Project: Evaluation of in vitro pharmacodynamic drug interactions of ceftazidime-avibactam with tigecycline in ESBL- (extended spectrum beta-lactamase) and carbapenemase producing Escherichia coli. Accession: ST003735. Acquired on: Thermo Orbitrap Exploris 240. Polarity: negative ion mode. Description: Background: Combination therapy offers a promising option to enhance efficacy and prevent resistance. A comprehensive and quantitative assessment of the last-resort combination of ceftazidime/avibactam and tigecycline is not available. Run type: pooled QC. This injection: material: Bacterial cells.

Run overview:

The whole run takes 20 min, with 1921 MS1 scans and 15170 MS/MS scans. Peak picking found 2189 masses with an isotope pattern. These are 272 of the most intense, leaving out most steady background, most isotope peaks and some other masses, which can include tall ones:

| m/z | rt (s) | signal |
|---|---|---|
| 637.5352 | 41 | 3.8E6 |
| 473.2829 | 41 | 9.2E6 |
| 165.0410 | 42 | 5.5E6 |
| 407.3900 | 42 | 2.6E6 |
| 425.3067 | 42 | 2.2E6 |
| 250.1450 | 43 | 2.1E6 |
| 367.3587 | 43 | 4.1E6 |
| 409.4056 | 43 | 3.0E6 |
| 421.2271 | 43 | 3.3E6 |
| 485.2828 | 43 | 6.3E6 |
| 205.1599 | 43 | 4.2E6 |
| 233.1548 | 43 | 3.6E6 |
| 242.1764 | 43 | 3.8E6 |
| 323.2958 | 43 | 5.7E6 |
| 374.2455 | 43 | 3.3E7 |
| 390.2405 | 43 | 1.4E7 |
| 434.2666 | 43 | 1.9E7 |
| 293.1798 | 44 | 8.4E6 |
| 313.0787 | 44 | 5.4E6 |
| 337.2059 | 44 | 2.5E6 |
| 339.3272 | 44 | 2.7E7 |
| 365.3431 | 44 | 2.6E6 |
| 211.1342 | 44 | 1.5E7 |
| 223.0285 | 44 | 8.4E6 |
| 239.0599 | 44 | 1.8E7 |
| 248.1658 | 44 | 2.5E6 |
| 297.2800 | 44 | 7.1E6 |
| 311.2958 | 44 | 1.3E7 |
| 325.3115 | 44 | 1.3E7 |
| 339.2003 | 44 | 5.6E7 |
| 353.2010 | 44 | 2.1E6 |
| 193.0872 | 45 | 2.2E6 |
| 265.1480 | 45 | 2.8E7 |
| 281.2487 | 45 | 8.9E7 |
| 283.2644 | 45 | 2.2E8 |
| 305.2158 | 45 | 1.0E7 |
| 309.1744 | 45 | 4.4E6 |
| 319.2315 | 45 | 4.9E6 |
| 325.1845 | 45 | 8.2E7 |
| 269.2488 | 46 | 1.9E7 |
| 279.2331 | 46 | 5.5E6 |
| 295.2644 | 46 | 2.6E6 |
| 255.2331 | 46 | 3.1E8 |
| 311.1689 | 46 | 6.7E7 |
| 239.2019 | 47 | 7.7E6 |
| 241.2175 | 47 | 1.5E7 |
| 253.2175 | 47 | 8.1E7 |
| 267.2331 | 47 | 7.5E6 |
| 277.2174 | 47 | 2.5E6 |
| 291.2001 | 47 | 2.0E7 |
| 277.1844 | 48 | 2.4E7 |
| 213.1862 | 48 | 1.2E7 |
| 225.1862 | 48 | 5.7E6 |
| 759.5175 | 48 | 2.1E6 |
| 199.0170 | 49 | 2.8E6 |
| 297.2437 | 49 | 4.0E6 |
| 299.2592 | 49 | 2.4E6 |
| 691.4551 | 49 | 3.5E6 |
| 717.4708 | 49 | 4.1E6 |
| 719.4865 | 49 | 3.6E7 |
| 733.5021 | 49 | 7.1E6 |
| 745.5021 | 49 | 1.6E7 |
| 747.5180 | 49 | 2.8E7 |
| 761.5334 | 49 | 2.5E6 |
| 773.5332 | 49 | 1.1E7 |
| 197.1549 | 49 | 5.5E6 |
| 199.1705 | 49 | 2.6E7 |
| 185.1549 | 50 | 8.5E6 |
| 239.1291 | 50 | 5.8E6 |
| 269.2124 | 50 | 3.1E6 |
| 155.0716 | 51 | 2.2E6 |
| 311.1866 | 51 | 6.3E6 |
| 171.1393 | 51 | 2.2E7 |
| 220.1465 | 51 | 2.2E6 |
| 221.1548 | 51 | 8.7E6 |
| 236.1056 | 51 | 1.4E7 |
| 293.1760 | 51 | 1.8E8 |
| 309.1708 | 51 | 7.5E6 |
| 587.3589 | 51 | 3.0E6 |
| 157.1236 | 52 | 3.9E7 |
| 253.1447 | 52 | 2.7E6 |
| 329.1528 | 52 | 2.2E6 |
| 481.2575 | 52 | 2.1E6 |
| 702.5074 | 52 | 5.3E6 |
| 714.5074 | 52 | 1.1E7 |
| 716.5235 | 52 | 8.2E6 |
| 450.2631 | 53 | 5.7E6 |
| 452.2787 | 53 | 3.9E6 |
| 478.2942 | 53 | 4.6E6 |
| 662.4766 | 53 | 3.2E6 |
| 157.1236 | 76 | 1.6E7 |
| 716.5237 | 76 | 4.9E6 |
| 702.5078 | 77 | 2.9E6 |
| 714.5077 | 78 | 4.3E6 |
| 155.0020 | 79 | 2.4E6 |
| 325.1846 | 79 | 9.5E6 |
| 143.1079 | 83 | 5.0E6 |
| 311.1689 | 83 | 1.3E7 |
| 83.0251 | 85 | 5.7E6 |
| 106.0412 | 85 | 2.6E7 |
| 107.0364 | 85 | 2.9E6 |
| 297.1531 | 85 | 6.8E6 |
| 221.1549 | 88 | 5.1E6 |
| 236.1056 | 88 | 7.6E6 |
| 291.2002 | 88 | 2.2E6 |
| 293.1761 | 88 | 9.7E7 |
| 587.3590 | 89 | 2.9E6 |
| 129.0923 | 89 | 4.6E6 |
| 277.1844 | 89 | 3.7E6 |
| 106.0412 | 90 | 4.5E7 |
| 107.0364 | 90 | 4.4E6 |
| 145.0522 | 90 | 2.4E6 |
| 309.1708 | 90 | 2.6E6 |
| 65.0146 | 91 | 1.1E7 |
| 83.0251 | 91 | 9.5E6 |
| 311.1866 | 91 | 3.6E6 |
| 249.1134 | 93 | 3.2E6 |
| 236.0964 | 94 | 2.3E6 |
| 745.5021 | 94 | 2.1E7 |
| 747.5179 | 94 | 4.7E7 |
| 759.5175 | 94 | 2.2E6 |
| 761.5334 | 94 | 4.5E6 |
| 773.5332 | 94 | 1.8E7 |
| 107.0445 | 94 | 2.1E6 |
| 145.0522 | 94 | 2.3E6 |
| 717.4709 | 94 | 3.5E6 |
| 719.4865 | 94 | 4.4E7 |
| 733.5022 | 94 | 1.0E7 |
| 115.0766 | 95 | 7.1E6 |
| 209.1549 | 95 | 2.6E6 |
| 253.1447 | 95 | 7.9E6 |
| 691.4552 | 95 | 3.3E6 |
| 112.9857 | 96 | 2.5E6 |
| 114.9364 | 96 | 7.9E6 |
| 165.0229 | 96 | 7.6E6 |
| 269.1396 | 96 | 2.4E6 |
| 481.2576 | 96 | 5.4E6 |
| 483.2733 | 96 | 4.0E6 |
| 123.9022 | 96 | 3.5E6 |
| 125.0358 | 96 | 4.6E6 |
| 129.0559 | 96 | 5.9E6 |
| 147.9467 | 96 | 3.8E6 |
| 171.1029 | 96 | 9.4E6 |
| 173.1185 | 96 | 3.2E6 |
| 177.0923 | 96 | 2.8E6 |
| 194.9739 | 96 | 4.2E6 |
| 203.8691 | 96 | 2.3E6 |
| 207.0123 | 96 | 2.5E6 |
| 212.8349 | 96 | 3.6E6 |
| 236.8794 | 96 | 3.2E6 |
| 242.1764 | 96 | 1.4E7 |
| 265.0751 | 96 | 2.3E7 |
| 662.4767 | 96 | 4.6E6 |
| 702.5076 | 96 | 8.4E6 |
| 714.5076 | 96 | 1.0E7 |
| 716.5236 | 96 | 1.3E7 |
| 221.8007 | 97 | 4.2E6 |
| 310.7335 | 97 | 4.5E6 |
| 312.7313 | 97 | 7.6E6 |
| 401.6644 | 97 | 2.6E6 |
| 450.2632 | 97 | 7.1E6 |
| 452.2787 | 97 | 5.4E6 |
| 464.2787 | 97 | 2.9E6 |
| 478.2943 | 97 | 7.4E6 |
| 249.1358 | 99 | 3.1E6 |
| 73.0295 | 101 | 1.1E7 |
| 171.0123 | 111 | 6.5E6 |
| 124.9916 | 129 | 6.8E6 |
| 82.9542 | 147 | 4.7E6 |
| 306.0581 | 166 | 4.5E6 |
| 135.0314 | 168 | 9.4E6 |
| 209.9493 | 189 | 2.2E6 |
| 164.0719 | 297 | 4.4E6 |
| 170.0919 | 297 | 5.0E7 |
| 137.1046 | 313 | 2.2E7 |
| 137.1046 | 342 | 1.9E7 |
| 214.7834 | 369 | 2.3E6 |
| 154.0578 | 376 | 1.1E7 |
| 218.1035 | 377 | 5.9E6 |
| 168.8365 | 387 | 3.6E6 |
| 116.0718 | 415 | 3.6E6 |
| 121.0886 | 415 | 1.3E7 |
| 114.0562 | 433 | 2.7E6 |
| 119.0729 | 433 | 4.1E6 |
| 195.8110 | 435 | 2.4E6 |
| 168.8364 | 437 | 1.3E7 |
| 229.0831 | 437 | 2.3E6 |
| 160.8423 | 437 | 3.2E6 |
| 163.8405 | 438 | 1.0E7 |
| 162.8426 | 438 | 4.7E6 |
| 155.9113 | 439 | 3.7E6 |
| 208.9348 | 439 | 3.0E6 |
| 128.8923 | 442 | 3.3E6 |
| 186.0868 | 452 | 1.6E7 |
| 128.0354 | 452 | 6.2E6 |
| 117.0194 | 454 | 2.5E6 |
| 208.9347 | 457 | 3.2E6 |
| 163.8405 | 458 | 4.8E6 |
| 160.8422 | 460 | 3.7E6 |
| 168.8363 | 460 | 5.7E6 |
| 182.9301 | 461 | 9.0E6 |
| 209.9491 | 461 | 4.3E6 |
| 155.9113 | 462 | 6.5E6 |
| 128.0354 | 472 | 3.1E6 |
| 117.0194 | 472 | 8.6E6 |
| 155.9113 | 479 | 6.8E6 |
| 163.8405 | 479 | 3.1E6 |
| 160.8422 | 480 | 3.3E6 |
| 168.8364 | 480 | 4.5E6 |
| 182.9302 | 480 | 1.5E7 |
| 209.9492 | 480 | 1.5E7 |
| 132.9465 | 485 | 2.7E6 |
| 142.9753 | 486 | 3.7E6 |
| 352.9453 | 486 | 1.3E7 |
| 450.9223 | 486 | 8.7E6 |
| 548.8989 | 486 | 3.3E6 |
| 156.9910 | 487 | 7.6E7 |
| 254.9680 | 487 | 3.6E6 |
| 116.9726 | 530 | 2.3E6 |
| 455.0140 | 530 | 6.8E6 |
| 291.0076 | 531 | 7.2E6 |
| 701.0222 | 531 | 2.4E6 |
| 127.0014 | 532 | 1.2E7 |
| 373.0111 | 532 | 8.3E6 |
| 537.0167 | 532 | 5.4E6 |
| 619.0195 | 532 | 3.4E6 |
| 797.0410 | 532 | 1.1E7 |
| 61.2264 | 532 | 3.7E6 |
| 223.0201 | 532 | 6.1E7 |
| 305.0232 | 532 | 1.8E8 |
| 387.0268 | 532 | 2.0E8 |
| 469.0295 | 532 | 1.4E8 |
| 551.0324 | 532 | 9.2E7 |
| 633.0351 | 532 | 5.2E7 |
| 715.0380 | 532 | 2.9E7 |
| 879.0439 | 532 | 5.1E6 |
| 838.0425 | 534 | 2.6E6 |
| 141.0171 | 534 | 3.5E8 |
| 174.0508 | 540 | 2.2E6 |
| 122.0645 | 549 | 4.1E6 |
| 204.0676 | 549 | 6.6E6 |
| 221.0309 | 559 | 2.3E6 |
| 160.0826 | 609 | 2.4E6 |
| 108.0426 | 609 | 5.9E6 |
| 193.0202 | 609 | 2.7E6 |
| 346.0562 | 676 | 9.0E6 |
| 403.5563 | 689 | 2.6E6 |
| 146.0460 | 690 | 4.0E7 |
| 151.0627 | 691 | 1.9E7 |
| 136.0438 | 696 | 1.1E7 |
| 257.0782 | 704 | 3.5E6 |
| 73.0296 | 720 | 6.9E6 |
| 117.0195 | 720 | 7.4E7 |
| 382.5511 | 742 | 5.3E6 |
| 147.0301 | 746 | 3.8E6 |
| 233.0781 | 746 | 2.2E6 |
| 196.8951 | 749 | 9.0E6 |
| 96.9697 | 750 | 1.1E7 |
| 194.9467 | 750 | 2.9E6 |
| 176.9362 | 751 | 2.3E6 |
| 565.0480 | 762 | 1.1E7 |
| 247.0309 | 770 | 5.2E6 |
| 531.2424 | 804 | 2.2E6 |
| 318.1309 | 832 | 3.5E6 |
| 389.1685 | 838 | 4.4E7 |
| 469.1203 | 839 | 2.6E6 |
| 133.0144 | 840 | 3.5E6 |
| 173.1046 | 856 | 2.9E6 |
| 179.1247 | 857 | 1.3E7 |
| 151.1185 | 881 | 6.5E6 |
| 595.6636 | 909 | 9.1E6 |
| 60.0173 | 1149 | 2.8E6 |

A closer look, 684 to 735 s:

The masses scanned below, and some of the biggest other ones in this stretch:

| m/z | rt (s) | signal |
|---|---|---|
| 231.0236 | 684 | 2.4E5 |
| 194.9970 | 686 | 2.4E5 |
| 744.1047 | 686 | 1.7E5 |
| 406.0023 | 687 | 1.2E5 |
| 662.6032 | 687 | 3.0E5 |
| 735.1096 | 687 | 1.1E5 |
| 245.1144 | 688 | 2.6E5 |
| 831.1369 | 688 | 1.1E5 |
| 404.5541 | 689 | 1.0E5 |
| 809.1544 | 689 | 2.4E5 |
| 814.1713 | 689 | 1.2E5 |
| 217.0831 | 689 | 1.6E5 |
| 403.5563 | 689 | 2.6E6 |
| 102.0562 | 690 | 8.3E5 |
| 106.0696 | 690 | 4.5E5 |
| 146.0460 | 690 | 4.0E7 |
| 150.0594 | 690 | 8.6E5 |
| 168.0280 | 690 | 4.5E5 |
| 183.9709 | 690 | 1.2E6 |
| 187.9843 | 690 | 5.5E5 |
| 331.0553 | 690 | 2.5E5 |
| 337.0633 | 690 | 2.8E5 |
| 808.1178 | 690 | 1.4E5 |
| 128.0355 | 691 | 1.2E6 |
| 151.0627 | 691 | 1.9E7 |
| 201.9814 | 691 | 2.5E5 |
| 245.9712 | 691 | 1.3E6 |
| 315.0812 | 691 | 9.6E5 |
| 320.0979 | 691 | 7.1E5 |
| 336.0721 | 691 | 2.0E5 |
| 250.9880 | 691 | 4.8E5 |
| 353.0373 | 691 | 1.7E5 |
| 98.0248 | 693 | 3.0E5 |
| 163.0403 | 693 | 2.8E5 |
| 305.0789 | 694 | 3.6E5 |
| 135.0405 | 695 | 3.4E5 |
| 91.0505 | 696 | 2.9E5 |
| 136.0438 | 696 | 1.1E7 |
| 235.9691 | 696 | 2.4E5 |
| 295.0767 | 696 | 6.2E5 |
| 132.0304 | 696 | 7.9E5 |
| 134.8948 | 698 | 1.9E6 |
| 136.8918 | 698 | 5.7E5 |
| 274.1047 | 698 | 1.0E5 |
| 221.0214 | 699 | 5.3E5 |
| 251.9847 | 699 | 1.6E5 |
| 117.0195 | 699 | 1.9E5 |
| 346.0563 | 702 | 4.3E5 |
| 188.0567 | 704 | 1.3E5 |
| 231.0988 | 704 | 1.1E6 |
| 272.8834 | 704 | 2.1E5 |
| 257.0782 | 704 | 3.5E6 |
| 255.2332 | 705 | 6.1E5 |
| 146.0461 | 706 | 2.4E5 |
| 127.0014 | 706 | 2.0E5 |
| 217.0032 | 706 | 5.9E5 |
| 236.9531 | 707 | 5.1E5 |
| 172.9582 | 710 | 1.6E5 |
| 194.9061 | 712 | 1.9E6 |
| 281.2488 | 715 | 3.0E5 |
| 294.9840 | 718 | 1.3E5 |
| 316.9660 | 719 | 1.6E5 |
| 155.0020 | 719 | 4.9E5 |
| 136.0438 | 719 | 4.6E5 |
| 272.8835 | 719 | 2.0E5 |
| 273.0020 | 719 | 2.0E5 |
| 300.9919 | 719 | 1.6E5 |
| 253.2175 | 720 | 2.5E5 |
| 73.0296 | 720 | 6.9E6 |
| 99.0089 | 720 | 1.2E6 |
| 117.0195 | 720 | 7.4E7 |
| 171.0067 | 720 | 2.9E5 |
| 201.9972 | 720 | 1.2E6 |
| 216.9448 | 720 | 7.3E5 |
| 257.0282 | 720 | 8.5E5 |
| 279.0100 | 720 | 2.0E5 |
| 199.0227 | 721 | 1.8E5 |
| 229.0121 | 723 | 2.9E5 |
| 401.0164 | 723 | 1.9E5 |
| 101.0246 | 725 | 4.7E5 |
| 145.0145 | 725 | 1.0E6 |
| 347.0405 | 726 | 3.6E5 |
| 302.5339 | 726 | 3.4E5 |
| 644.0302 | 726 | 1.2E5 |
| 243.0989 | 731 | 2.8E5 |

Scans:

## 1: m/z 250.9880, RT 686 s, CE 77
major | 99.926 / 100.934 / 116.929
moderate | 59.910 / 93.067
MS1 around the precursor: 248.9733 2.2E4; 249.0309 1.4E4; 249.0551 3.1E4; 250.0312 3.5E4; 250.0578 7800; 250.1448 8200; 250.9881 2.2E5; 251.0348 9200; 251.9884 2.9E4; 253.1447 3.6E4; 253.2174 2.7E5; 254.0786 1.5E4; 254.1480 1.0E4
Likely inorganic or metal-containing ion.

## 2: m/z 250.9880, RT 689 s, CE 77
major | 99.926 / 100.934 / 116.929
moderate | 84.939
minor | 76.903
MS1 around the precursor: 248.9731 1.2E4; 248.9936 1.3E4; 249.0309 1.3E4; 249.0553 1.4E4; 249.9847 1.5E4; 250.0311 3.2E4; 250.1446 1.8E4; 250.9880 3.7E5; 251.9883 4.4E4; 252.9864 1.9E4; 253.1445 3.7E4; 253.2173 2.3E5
Likely inorganic or metal-containing ion.

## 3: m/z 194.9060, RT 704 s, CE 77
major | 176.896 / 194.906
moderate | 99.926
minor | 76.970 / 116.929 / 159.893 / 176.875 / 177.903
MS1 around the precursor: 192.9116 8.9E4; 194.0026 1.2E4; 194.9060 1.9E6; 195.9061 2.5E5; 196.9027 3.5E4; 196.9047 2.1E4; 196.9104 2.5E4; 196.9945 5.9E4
Likely inorganic or metal-containing ion.

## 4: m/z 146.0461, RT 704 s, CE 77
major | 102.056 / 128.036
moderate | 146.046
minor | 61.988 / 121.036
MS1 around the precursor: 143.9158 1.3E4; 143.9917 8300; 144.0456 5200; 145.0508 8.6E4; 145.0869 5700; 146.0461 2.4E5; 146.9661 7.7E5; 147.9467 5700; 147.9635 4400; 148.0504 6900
[M-H]- of C5H9NO4, probably glutamic acid, NC(CCC(=O)O)C(=O)O.
Chance of each structure for C5H9NO4 [M-H]-:
0.90 glutamic acid, NC(CCC(=O)O)C(=O)O
0.10 not listed
Peak formulas, by exact mass:
102.056 C4H8NO2- (loss of CO2)
128.036 C5H6NO3- (loss of H2O)
146.046 precursor

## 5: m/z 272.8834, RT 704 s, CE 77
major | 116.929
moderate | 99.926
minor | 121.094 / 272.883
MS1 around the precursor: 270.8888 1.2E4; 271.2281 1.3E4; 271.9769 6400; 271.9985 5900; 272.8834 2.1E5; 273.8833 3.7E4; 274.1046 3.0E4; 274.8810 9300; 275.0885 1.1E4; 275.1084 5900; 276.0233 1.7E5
Likely inorganic or metal-containing ion. A better scan would help confirm this.

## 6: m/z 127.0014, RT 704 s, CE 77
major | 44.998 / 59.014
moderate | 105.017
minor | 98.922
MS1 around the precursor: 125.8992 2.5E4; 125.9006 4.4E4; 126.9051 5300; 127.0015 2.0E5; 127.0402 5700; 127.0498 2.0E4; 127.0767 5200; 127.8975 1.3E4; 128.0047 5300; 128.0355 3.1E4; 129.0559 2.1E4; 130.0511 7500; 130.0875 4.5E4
Probably not a sample metabolite as such: salt cluster ion, C3H4O4Na-. A better scan would help confirm this.

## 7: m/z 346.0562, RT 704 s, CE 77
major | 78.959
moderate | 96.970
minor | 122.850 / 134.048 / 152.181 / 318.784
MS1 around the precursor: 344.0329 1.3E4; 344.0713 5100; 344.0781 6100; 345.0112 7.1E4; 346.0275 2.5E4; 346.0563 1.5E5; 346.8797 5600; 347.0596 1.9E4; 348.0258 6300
[M-H]- of C10H14N5O7P, probably adenosine 5'-monophosphate, Nc1ncnc2c1ncn2C1OC(COP(=O)(O)O)C(O)C1O.
Chance of each structure for C10H14N5O7P [M-H]-:
0.84 adenosine 5'-monophosphate, Nc1ncnc2c1ncn2C1OC(COP(=O)(O)O)C(O)C1O
0.16 not listed
Peak formulas, by exact mass:
78.959 O3P- metaphosphate
96.970 H2O4P- dihydrogen phosphate
134.048 C5H4N5- deprotonated adenine

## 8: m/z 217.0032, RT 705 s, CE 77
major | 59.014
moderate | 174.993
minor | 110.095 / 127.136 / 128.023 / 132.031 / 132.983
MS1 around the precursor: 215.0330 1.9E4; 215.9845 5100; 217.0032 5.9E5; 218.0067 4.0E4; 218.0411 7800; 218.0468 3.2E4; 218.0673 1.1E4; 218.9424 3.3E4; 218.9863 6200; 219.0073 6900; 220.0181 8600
Losses from the precursor: C2H2O to 174.993. Formula candidates: C4H11O6P2- 0.31.

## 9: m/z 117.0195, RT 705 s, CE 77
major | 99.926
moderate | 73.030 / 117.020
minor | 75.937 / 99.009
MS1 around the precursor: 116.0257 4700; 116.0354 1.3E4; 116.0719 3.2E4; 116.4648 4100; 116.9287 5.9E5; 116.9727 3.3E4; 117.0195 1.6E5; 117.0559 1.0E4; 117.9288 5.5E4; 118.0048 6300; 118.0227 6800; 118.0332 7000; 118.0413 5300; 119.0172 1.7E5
[M-H]- of C4H6O4; best candidate, uncertain: Succinic acid, O=C(O)CCC(=O)O. The spectrum may be mixed.

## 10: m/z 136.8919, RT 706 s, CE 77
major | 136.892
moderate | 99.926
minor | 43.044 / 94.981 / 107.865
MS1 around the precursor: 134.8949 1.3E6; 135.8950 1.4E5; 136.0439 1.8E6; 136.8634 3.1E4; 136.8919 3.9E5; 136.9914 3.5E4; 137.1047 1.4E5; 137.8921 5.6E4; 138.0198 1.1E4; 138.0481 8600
Likely inorganic or metal-containing ion.

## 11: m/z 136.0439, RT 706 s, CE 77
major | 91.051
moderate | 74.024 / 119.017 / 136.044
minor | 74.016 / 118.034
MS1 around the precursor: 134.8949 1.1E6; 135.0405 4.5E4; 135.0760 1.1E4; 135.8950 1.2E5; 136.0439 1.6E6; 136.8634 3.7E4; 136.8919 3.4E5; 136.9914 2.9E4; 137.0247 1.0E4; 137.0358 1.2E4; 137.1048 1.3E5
Best ion formula, uncertain: C4H10NO2S-.

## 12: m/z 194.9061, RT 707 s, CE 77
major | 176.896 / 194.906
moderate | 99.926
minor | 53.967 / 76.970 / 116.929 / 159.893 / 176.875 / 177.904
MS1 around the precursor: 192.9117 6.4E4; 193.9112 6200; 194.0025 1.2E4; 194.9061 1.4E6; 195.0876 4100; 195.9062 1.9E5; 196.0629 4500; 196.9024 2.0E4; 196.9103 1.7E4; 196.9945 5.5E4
Likely inorganic or metal-containing ion.

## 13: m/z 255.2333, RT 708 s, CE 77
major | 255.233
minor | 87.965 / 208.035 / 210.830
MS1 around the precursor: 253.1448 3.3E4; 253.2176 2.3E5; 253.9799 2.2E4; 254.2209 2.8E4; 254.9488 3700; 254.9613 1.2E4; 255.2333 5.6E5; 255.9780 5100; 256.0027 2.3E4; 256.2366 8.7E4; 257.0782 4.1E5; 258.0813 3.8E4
The ion is C16H31O2-.

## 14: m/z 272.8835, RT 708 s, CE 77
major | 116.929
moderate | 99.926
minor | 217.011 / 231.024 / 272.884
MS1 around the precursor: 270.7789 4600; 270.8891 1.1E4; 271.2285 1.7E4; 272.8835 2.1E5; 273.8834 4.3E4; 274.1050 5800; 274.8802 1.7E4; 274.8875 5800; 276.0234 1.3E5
Likely inorganic or metal-containing ion.

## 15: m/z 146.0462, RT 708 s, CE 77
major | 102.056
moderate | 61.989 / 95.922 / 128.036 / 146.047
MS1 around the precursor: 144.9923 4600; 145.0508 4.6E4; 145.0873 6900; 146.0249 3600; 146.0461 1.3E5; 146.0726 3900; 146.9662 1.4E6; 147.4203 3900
The ion is C5H8NO4-. A better scan would help confirm this.
Peak formulas, by exact mass:
102.056 C4H8NO2- (loss of CO2)
128.036 C5H6NO3- (loss of H2O)
146.047 precursor

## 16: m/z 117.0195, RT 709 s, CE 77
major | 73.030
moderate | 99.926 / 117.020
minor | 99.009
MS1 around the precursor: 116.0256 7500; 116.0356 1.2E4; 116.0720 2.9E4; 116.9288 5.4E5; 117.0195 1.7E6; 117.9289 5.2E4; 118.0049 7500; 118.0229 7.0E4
[M-H]- of C4H6O4; best candidate, uncertain: Succinic acid, O=C(O)CCC(=O)O.
Chance of each structure for C4H6O4 [M-H]-:
0.60 Succinic acid, O=C(O)CCC(=O)O
0.40 not listed
Peak formulas, by exact mass:
73.030 C3H5O2- (loss of CO2)
99.009 C4H3O3- (loss of H2O)
117.020 precursor

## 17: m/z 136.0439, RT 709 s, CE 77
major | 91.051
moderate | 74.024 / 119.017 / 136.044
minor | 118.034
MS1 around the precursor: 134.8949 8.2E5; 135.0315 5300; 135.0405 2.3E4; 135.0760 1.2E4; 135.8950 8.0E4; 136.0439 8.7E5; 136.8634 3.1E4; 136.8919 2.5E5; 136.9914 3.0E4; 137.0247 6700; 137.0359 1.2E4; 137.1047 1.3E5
Best ion formula, uncertain: C4H10NO2S-.

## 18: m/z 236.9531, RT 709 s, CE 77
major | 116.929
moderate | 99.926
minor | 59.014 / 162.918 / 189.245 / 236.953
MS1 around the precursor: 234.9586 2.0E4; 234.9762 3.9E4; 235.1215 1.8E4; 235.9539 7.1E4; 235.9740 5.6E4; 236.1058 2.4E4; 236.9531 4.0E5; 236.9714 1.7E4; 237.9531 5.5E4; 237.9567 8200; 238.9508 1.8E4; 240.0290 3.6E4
Likely metal adduct ion.

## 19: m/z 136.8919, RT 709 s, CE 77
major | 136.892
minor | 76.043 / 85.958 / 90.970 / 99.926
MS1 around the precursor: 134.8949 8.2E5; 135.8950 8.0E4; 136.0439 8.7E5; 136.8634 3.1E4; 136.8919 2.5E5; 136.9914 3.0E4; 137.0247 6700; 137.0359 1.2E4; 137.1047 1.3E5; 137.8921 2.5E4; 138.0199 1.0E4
Likely inorganic or metal-containing ion.

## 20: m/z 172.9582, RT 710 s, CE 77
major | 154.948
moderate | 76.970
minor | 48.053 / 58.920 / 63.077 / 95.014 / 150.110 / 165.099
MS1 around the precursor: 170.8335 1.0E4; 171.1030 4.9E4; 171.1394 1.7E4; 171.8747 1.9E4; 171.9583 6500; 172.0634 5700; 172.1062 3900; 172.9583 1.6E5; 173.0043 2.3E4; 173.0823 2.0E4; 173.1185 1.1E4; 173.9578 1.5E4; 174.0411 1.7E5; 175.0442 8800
Likely inorganic or metal-containing ion.

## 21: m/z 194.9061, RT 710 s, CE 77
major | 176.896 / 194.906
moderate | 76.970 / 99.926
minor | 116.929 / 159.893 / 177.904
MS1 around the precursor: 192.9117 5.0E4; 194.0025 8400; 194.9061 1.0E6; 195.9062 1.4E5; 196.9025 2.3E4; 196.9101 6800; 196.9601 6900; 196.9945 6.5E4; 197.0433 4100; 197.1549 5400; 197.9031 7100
Likely inorganic or metal-containing ion.

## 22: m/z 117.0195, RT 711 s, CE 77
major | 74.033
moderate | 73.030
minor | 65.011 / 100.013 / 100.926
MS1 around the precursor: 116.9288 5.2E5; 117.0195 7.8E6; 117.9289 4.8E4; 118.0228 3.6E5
Ion C4H5O4-, likely [M-H]- of C4H6O4; structure open. Much of the strong signal is not assigned to this ion.

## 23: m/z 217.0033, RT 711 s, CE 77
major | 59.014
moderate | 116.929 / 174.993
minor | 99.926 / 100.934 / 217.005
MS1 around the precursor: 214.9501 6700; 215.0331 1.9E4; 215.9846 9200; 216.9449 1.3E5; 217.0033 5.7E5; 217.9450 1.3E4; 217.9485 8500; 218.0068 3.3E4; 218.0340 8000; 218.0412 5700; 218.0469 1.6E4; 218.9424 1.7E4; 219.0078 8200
Losses from the precursor: C2H2O to 174.993. Formula candidates: C4H11O6P2- 0.12.

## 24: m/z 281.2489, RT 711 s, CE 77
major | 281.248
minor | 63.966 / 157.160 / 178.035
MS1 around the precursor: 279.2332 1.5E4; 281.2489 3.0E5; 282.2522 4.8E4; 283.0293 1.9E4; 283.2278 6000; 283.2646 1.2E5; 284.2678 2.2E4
The ion is C18H33O2-.

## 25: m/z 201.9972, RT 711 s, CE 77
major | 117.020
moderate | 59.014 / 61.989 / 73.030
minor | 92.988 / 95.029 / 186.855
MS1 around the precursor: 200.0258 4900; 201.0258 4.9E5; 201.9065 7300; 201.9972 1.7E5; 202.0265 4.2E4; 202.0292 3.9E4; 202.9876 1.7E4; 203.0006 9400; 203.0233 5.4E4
Not annotated.

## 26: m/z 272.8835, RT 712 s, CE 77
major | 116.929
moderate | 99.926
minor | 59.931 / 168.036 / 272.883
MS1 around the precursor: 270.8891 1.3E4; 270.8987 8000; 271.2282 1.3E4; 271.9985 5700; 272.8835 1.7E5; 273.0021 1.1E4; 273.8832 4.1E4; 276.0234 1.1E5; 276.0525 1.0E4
Likely inorganic or metal-containing ion.

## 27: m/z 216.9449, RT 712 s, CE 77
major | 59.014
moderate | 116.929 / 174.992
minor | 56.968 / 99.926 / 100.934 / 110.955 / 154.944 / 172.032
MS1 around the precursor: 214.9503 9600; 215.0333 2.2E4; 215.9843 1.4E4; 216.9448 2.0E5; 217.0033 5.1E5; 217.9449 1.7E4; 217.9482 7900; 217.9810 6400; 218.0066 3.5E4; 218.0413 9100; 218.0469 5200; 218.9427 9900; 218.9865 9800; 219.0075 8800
Likely inorganic or metal-containing ion. The spectrum may be mixed.

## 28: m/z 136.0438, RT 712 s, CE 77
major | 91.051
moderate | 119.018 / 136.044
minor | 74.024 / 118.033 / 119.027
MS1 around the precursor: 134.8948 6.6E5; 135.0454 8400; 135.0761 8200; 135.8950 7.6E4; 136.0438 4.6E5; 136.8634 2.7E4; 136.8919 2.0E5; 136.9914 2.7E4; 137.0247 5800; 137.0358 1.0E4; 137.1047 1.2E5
Best ion formula, uncertain: C4H10NO2S-.

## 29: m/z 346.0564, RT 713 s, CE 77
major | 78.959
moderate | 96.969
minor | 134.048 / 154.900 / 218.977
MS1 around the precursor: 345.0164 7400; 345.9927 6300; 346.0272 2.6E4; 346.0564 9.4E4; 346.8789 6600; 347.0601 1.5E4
[M-H]- of C10H14N5O7P, probably adenosine 5'-monophosphate, Nc1ncnc2c1ncn2C1OC(COP(=O)(O)O)C(O)C1O.
Chance of each structure for C10H14N5O7P [M-H]-:
0.84 adenosine 5'-monophosphate, Nc1ncnc2c1ncn2C1OC(COP(=O)(O)O)C(O)C1O
0.16 not listed
Peak formulas, by exact mass:
78.959 O3P- metaphosphate
96.969 H2O4P- dihydrogen phosphate
134.048 C5H4N5- deprotonated adenine

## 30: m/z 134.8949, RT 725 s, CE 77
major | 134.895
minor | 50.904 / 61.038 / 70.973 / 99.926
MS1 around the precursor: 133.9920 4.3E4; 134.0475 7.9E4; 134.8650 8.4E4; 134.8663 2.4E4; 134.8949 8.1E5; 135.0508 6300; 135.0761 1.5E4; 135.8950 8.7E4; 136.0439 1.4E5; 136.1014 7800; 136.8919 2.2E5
Likely inorganic or metal-containing ion.

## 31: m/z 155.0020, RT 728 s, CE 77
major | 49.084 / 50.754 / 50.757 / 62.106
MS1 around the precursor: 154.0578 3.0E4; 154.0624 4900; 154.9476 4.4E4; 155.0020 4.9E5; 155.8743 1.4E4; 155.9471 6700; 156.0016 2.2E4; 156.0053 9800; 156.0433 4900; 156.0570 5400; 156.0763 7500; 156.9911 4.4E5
Best ion formula, uncertain: C3H7O5S-. A better scan would help confirm this.

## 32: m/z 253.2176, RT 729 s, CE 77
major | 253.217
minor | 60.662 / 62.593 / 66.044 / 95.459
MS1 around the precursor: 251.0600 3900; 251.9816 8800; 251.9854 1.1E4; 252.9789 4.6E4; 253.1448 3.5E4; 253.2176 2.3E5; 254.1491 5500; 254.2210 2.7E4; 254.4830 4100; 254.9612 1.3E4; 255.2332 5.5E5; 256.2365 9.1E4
The ion is C16H29O2-. A better scan would help confirm this.

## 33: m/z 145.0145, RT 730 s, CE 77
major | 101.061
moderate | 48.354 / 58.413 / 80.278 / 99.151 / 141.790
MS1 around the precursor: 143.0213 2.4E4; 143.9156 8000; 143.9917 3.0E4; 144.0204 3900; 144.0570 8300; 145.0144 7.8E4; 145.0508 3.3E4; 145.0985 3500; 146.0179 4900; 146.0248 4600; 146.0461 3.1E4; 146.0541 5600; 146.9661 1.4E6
The ion is C5H5O5-. A better scan would help confirm this. Much of the strong signal is not assigned to this ion.

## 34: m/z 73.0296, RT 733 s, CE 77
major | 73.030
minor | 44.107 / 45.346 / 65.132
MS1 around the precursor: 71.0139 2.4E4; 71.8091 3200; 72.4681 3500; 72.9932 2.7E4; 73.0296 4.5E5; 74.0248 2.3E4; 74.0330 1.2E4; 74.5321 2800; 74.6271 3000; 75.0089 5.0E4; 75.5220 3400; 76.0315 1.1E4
This mass peaks at the same time as that of scan 16, which has this ion among its fragments, so it may be a piece broken off in the ion source. Without that clue: Best ion formula, uncertain: C3H5O2-. A better scan would help confirm this.

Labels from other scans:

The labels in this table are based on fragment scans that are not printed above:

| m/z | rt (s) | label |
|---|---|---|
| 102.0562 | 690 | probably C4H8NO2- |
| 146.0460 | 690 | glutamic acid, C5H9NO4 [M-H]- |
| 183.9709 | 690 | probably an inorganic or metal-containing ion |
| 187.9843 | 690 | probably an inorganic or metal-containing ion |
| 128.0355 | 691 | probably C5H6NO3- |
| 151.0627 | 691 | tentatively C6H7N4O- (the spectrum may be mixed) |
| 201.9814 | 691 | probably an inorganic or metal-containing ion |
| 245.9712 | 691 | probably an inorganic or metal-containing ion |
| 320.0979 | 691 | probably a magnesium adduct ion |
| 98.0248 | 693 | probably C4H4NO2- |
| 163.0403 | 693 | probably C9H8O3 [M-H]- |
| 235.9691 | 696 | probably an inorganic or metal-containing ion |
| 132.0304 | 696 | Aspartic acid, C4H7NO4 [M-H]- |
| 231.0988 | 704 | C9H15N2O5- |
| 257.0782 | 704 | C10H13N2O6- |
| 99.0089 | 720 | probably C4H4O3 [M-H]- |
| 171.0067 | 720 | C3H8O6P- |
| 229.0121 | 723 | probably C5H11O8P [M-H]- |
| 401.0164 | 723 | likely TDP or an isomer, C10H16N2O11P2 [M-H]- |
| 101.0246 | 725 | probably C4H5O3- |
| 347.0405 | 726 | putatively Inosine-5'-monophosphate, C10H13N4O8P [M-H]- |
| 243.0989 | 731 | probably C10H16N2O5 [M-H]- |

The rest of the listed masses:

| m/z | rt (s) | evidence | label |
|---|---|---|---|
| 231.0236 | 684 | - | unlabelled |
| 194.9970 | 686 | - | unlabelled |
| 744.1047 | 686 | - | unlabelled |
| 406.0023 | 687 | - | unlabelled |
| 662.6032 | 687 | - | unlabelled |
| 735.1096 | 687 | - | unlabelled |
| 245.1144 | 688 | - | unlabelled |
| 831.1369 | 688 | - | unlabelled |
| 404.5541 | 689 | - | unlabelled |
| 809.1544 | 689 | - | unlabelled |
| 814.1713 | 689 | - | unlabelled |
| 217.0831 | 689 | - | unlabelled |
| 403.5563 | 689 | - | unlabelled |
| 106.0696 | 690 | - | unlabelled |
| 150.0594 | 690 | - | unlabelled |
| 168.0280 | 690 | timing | probably [M+Na-2H]- of the molecule that gives 146.0460 (glutamic acid) |
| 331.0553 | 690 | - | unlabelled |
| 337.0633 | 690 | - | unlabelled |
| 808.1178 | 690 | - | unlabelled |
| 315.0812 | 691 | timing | probably [2M+Na-2H]- of the molecule that gives 146.0460 (glutamic acid) |
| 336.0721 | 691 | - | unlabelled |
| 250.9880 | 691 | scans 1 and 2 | probably an inorganic or metal-containing ion |
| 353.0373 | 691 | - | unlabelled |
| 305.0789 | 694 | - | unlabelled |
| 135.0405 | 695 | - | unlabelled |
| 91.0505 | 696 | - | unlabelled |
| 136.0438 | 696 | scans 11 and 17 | tentatively C4H10NO2S- |
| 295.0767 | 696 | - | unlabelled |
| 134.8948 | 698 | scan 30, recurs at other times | probably an inorganic or metal-containing ion (perhaps background, or a peak's tail) |
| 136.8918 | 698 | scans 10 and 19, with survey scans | probably an isotope peak of 134.8948 |
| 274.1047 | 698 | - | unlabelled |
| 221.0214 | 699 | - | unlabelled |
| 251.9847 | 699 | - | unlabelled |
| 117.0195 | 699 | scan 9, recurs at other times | tentatively Succinic acid, C4H6O4 [M-H]- (the spectrum may be mixed) (perhaps background, or a peak's tail) |
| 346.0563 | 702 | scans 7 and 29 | likely adenosine 5'-monophosphate, C10H14N5O7P [M-H]- |
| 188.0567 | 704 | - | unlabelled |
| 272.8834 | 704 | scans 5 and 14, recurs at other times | probably an inorganic or metal-containing ion (perhaps background, or a peak's tail) |
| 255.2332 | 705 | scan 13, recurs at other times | probably C16H31O2- (perhaps background, or a peak's tail) |
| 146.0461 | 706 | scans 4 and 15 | likely glutamic acid, C5H9NO4 [M-H]- |
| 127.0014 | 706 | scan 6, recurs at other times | probably a salt cluster ion (perhaps background, or a peak's tail) |
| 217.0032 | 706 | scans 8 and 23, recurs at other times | unlabelled (perhaps background, or a peak's tail) |
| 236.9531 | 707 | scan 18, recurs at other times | probably a metal adduct ion (perhaps background, or a peak's tail) |
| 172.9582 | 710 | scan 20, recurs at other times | probably an inorganic or metal-containing ion (perhaps background, or a peak's tail) |
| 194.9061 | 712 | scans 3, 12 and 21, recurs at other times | probably an inorganic or metal-containing ion (perhaps background, or a peak's tail) |
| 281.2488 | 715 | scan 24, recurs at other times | probably C18H33O2- (perhaps background, or a peak's tail) |
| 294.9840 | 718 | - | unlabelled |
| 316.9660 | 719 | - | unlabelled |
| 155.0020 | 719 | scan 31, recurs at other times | tentatively C3H7O5S- (perhaps background, or a peak's tail) |
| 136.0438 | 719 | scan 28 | tentatively C4H10NO2S- |
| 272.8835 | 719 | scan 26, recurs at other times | probably an inorganic or metal-containing ion (perhaps background, or a peak's tail) |
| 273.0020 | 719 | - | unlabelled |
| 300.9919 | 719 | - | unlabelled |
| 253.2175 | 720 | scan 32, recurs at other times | probably C16H29O2- (perhaps background, or a peak's tail) |
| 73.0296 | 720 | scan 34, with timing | C3H5O2-, probably an in-source fragment of the molecule that gives 117.0195 (tentatively Succinic acid) |
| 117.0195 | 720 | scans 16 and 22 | tentatively Succinic acid, C4H6O4 [M-H]- |
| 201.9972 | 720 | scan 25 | unlabelled |
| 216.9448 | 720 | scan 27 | probably an inorganic or metal-containing ion |
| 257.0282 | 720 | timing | probably [2M+Na-2H]- of the molecule that gives 117.0195 (tentatively Succinic acid) |
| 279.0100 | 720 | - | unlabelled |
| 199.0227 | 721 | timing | probably [M-H+CH3COONa]- of the molecule that gives 117.0195 (tentatively Succinic acid) |
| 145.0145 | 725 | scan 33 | probably C5H5O5- (the spectrum may be mixed) |
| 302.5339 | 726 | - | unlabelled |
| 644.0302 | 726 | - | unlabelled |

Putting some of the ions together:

- At 690 s, 3 masses probably come from one molecule, glutamic acid (C5H9NO4): 146.0460 [M-H]-, 168.0280 [M+Na-2H]- and 315.0812 [2M+Na-2H]-.
- At 720 s, 4 masses probably come from one molecule, tentatively Succinic acid (C4H6O4): 117.0195 [M-H]-, 199.0227 [M-H+CH3COONa]-, 257.0282 [2M+Na-2H]- and 73.0296 fragment.